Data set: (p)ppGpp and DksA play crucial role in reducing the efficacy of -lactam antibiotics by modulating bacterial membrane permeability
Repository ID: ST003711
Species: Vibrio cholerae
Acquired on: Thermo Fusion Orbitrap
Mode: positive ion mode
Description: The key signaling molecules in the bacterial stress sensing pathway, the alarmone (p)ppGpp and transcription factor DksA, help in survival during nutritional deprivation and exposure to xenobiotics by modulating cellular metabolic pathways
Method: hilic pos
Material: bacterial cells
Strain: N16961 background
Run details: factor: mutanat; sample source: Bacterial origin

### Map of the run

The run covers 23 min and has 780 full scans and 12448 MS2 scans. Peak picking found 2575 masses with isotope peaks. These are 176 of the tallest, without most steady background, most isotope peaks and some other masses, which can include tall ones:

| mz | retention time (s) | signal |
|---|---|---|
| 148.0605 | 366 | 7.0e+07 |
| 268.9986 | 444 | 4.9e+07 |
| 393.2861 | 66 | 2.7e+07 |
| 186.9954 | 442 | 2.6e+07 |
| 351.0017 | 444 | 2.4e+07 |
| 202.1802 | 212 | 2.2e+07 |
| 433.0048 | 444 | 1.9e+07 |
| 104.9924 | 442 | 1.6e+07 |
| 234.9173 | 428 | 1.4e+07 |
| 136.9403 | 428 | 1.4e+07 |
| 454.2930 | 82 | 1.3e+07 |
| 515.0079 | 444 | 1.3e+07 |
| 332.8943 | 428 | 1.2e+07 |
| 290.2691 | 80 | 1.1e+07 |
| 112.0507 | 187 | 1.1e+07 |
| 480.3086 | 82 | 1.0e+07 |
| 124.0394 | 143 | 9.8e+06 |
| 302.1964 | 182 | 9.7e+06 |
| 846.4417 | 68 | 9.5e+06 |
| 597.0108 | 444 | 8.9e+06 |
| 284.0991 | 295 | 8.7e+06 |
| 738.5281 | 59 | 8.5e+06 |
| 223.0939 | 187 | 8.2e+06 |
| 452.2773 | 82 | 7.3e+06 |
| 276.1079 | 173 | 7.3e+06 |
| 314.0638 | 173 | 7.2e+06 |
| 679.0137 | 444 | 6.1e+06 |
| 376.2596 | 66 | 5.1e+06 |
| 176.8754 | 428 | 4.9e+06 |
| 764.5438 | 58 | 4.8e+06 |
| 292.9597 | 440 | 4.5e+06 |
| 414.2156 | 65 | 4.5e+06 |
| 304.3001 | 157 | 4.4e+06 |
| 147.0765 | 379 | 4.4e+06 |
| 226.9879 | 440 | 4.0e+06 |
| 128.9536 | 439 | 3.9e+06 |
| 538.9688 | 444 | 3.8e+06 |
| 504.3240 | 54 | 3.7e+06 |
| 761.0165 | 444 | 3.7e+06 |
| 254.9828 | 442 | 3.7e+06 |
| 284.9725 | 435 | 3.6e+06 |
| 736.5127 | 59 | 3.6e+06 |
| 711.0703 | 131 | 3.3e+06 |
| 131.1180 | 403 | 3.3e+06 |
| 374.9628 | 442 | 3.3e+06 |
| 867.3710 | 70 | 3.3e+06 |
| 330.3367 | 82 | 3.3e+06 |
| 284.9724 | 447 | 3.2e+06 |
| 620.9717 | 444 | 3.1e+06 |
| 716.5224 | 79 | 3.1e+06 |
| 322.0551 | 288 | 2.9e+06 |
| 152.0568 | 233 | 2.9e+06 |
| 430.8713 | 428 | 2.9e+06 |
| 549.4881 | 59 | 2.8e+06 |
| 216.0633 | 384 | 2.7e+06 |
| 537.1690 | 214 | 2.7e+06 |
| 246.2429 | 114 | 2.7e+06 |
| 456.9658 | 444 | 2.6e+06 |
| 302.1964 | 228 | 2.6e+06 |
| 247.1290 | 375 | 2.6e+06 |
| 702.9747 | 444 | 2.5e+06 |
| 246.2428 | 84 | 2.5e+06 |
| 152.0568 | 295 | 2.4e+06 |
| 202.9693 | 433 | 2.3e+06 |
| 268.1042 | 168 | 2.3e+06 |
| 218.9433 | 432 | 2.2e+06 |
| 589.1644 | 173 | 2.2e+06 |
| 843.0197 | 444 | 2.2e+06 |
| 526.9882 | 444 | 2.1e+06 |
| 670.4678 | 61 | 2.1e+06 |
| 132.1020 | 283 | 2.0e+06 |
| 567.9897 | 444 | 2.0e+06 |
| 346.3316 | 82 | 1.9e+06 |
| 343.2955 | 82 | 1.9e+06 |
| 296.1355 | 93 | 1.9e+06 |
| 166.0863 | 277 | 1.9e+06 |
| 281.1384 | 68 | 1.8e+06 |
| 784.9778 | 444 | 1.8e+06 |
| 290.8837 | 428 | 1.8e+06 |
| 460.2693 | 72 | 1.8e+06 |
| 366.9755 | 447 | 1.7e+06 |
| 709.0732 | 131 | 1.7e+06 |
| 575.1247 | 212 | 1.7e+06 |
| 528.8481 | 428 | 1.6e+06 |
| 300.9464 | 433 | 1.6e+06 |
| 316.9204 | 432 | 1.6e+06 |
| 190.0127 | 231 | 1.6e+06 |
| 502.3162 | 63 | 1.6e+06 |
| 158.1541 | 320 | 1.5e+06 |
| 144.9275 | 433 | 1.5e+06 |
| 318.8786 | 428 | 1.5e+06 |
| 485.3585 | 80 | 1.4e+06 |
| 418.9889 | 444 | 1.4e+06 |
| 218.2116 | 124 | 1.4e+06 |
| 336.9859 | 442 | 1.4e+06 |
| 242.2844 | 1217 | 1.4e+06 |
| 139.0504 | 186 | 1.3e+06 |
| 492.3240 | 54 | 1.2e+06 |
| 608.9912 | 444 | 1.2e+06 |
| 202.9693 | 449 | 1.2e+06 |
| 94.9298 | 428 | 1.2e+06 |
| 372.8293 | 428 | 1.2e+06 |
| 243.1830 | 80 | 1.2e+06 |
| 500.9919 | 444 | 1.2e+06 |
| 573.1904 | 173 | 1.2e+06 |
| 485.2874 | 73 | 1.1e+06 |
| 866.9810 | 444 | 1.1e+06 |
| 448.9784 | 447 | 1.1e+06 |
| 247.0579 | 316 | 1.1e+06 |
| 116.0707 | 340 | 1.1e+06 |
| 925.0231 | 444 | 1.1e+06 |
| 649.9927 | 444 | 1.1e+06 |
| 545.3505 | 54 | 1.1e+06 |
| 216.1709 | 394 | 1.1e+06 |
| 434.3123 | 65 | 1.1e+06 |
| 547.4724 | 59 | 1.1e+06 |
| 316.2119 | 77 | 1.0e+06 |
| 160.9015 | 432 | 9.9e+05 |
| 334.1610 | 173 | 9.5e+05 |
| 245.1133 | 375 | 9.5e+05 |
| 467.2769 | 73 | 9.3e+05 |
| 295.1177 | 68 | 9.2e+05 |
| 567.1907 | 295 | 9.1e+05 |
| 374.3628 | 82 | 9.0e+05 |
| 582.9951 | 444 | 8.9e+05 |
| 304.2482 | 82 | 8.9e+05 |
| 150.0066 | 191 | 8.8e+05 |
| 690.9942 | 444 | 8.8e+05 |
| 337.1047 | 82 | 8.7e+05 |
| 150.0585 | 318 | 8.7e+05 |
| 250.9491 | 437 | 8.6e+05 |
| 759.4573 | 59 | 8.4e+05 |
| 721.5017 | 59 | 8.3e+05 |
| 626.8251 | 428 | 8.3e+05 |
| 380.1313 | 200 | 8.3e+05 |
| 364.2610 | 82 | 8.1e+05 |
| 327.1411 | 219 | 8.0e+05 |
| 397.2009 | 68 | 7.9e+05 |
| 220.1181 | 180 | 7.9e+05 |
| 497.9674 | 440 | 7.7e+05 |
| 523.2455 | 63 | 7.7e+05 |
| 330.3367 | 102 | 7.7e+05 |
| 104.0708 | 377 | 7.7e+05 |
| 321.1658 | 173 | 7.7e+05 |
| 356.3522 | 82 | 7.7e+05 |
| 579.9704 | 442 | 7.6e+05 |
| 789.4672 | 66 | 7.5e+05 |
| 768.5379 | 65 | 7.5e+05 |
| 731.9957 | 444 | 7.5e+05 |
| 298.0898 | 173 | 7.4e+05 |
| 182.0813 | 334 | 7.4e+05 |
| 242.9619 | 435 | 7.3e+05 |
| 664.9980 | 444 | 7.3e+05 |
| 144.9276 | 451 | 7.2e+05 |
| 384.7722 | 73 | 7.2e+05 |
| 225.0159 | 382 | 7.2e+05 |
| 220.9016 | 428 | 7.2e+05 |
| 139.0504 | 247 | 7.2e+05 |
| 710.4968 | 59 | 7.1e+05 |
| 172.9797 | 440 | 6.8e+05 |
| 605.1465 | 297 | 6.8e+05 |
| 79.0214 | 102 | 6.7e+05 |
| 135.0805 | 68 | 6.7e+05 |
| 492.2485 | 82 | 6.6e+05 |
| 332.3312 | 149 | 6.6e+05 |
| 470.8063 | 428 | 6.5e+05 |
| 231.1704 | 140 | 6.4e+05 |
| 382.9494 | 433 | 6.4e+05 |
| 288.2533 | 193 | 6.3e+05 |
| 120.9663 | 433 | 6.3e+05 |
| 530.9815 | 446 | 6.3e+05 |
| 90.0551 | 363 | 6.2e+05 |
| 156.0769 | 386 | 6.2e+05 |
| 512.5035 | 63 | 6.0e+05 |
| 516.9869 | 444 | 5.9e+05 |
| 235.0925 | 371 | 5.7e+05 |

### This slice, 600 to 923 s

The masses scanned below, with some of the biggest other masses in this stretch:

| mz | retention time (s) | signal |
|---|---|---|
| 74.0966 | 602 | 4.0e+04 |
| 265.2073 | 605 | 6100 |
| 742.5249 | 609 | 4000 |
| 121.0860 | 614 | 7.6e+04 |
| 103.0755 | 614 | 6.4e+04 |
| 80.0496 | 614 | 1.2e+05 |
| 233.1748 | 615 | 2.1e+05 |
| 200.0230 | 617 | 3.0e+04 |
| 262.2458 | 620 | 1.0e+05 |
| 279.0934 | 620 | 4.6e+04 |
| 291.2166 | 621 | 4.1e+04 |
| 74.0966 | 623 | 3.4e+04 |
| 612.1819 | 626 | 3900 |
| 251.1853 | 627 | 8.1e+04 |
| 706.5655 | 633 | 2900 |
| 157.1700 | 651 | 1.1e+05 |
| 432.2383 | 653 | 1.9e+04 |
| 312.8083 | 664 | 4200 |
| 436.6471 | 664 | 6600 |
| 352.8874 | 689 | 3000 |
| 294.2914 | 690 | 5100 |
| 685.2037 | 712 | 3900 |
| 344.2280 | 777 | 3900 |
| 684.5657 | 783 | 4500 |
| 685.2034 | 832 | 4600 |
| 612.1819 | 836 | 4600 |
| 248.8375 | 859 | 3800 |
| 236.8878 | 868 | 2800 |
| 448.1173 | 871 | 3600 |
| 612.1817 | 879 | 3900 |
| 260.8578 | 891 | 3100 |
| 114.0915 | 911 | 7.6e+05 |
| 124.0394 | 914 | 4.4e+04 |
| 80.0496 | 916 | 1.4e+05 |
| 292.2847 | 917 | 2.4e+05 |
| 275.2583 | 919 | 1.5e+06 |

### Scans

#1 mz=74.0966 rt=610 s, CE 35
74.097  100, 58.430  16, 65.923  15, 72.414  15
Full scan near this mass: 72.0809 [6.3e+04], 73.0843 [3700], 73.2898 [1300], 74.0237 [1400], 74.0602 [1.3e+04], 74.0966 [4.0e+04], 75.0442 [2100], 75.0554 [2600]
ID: The ion is C4H12N+. This scan alone may not settle the call.

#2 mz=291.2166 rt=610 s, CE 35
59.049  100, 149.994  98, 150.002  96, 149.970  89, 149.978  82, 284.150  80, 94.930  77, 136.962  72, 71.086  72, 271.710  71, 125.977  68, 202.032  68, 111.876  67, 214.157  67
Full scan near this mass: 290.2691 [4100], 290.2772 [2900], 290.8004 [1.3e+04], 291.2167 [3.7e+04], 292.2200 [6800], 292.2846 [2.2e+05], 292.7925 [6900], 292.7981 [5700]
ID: Tentative composition C15H31O5+. This scan alone may not settle the call. Some main peaks are unassigned, so the spectrum may be mixed.

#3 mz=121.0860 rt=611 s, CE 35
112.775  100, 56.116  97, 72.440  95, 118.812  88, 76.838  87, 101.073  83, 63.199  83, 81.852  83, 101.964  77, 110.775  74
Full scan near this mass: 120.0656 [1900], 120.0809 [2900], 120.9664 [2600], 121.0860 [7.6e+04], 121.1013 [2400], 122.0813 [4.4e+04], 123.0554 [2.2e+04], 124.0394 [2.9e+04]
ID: Tentative composition C5H13O3+. This scan alone may not settle the call. Some main peaks are unassigned, so the spectrum may be mixed.

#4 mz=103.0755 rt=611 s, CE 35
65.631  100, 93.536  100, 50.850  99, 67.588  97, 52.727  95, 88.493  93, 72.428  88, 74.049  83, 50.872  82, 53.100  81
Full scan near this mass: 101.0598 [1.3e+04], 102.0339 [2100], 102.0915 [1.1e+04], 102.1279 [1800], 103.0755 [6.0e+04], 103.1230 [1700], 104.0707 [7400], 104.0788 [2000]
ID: The ion is C5H11O2+. This scan alone may not settle the call. Some main peaks are unassigned, so the spectrum may be mixed.

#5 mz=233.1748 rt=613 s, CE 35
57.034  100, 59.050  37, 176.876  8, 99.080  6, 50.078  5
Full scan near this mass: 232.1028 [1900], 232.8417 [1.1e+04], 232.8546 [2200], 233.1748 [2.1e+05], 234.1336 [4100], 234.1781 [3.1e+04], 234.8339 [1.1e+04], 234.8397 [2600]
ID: Tentative composition C12H25O4+. Confidence 0.88.
Ranked candidates:
CC(O)COC(C)COCC(C)OCC(C)O as [M+H-H2O]+: 4%
Tetrapropylene glycol, CC(O)COC(C)COC(C)COC(C)CO as [M+H-H2O]+: 4%
CC=COCC(C)OCC(C)OCC(C)O as [M+H]+: 3%
none of these: 89%

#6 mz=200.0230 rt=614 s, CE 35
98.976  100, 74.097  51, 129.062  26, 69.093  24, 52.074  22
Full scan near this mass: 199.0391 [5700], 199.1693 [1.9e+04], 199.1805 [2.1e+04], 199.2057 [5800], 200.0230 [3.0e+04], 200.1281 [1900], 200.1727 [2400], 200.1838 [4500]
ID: Likely inorganic or metal-containing ion. This scan alone may not settle the call. Confidence 0.78.

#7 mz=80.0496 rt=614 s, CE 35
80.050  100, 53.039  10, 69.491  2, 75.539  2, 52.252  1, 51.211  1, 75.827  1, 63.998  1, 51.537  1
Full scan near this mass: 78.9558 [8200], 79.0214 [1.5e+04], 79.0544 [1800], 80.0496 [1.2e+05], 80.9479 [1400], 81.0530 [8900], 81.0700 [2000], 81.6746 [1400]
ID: The ion is C5H6N+. Confidence 0.98.

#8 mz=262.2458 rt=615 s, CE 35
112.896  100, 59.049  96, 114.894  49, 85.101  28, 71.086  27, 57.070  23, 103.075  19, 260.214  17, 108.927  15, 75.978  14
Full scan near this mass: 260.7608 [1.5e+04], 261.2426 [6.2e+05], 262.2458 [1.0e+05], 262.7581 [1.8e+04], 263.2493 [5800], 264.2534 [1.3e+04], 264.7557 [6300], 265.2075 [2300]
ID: The ion is C15H33O3+. The selected precursor is its M+1 isotope peak.

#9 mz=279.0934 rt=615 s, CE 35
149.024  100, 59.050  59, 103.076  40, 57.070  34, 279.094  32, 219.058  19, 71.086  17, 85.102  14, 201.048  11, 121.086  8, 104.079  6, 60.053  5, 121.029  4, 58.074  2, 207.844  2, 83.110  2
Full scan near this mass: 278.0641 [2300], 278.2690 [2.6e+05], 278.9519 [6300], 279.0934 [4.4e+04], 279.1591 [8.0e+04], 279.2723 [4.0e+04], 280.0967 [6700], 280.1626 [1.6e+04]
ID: Tentative composition C18H16OP+. The spectrum may be mixed.

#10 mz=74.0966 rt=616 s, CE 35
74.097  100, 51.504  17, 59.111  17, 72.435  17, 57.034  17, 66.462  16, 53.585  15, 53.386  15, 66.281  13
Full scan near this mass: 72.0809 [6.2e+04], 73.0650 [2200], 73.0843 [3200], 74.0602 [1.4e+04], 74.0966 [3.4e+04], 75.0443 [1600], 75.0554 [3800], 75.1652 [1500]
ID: The ion is C4H12N+. This scan alone may not settle the call.

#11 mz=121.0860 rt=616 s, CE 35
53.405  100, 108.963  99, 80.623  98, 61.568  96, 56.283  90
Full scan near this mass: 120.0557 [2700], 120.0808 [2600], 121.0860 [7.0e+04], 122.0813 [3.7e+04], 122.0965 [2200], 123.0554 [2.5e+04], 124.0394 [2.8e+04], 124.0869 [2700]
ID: The ion is C5H13O3+. Another ion of the same compound would help confirm this. Some main peaks are unassigned, so the spectrum may be mixed.

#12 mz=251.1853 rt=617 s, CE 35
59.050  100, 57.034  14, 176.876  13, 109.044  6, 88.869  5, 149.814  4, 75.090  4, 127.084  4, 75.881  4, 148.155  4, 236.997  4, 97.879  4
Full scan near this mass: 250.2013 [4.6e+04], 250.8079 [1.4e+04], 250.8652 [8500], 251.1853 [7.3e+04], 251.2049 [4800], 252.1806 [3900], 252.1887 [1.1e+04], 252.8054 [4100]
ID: [M+H]+ of C12H26O5; best candidate, uncertain: Tetrapropylene glycol, CC(O)COC(C)COC(C)COC(C)CO. This scan alone may not settle the call. Confidence 0.59.
Ranked candidates for C12H26O5 [M+H]+:
Tetrapropylene glycol, CC(O)COC(C)COC(C)COC(C)CO: 59%
CC(O)COC(C)COCC(C)OCC(C)O: 5%
none of these: 36%

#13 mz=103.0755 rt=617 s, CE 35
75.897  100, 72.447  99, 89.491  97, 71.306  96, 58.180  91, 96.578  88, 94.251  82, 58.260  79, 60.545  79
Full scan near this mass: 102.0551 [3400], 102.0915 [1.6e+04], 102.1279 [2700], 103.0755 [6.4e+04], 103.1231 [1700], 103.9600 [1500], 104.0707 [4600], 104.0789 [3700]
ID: The ion is C5H11O2+. This scan alone may not settle the call. Some main peaks are unassigned, so the spectrum may be mixed.

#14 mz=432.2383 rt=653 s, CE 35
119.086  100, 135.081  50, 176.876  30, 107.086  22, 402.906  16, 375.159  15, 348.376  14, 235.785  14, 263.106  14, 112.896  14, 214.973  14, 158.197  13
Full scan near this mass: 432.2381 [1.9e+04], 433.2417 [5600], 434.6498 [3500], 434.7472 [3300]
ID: Tentative composition C24H34NO6+. Confidence 0.61.

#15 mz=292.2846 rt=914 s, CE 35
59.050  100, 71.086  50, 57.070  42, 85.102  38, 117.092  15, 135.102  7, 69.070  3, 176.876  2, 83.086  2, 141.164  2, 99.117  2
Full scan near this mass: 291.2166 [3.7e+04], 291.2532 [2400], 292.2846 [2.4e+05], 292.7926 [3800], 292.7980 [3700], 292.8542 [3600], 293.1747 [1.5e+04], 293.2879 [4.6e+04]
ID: Likely formula C16H34O3 ([M+NH4]+, ion C16H38NO3+). Confidence 0.95.

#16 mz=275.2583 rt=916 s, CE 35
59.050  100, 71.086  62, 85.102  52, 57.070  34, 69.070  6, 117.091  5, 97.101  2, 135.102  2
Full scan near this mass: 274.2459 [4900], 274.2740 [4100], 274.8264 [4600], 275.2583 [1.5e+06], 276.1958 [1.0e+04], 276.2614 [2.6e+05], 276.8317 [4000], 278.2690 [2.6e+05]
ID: Likely formula C16H34O3 ([M+H]+, ion C16H35O3+). Confidence 0.99.
Ranked candidates for C16H34O3 [M+H]+:
1-(1-decoxypropan-2-yloxy)propan-2-ol, CCCCCCCCCCOCC(C)OCC(C)O: 11%
CC(C)CCCC(C)CCOCC(C)OCC(C)O (in silico): 8%
none of these: 81%

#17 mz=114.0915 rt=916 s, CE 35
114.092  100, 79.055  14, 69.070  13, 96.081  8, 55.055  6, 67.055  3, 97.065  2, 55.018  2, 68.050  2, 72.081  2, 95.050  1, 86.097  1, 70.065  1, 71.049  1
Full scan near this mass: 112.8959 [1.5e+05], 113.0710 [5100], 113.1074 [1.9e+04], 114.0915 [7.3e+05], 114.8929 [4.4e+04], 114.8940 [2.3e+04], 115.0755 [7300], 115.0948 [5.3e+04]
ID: The ion is C6H12NO+. Confidence 1.00.

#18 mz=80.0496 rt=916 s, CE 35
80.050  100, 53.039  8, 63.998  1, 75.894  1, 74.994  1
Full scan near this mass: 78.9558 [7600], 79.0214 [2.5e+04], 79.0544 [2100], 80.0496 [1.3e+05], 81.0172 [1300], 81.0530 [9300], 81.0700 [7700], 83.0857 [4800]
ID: The ion is C5H6N+. May be an in-source fragment. Confidence 0.99.

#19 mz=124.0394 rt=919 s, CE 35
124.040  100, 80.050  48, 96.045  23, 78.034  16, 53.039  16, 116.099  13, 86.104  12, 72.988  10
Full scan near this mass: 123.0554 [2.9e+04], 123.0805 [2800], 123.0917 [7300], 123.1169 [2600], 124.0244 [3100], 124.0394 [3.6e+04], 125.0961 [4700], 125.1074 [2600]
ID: The ion is C6H6NO2+. Confidence 1.00. Class: Pyridines and derivatives.

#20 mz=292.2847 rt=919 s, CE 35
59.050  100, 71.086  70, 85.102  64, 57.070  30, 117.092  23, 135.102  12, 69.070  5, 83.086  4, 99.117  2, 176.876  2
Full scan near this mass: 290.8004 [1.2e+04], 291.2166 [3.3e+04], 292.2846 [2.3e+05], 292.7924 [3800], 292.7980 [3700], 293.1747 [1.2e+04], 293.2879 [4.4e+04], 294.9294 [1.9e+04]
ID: Likely formula C16H34O3 ([M+NH4]+, ion C16H38NO3+). Confidence 0.95.

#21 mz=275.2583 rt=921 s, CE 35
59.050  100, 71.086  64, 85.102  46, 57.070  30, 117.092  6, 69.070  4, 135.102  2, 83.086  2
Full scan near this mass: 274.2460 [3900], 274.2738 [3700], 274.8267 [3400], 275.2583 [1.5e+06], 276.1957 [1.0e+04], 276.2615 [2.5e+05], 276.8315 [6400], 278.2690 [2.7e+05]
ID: Likely formula C16H34O3 ([M+H]+, ion C16H35O3+). Confidence 0.99.
Ranked candidates for C16H34O3 [M+H]+:
1-(1-decoxypropan-2-yloxy)propan-2-ol, CCCCCCCCCCOCC(C)OCC(C)O: 11%
CC(C)CCCC(C)CCOCC(C)OCC(C)O (in silico): 8%
none of these: 81%

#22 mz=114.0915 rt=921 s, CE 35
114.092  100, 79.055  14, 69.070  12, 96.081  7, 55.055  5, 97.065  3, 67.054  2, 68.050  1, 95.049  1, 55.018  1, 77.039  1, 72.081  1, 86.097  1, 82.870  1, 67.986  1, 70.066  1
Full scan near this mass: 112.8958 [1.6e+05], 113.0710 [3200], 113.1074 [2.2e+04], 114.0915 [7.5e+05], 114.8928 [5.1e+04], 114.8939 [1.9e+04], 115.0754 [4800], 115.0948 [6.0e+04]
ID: The ion is C6H12NO+. Confidence 1.00.

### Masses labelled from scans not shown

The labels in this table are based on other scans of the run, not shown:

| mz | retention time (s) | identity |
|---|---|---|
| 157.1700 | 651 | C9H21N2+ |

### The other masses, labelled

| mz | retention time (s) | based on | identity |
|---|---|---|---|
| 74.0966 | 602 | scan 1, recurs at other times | probably C4H12N+ (perhaps background, or a peak's tail) |
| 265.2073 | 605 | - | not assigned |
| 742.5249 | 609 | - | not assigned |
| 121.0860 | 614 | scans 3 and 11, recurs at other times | tentatively C5H13O3+ (the spectrum may be mixed) (perhaps background, or a peak's tail) |
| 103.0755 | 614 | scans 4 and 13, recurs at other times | probably C5H11O2+ (the spectrum may be mixed) (perhaps background, or a peak's tail) |
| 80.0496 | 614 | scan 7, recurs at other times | C5H6N+ (perhaps background, or a peak's tail) |
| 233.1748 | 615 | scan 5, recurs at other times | tentatively C12H25O4+ (perhaps background, or a peak's tail) |
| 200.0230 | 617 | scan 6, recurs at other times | probably an inorganic or metal-containing ion (perhaps background, or a peak's tail) |
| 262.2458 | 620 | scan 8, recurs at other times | perhaps an isotope peak of C15H33O3+ (perhaps background, or a peak's tail) |
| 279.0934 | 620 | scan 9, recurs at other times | tentatively C18H16OP+ (the spectrum may be mixed) (perhaps background, or a peak's tail) |
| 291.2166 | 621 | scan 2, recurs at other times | tentatively C15H31O5+ (the spectrum may be mixed) (perhaps background, or a peak's tail) |
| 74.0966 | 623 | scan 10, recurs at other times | probably C4H12N+ (perhaps background, or a peak's tail) |
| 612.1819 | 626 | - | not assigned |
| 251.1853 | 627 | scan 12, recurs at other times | tentatively Tetrapropylene glycol, C12H26O5 [M+H]+, usually a lab contaminant (perhaps background, or a peak's tail) |
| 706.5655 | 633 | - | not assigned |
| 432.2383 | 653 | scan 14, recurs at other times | tentatively C24H34NO6+ (perhaps background, or a peak's tail) |
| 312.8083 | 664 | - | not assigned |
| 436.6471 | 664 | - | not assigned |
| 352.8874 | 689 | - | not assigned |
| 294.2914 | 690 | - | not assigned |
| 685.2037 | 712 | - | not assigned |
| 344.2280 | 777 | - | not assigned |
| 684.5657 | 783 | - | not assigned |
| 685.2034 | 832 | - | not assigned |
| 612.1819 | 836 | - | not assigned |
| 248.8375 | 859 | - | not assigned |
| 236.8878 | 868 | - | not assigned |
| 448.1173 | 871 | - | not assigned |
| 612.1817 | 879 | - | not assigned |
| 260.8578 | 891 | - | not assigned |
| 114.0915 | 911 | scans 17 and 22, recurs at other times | C6H12NO+ (perhaps background, or a peak's tail) |
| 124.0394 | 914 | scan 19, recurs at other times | C6H6NO2+ (perhaps background, or a peak's tail) |
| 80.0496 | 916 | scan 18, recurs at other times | C5H6N+ (perhaps background, or a peak's tail) |
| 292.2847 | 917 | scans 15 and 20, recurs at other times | probably C16H34O3 [M+NH4]+ (perhaps background, or a peak's tail) |
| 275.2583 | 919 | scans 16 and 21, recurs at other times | probably C16H34O3 [M+H]+ (perhaps background, or a peak's tail) |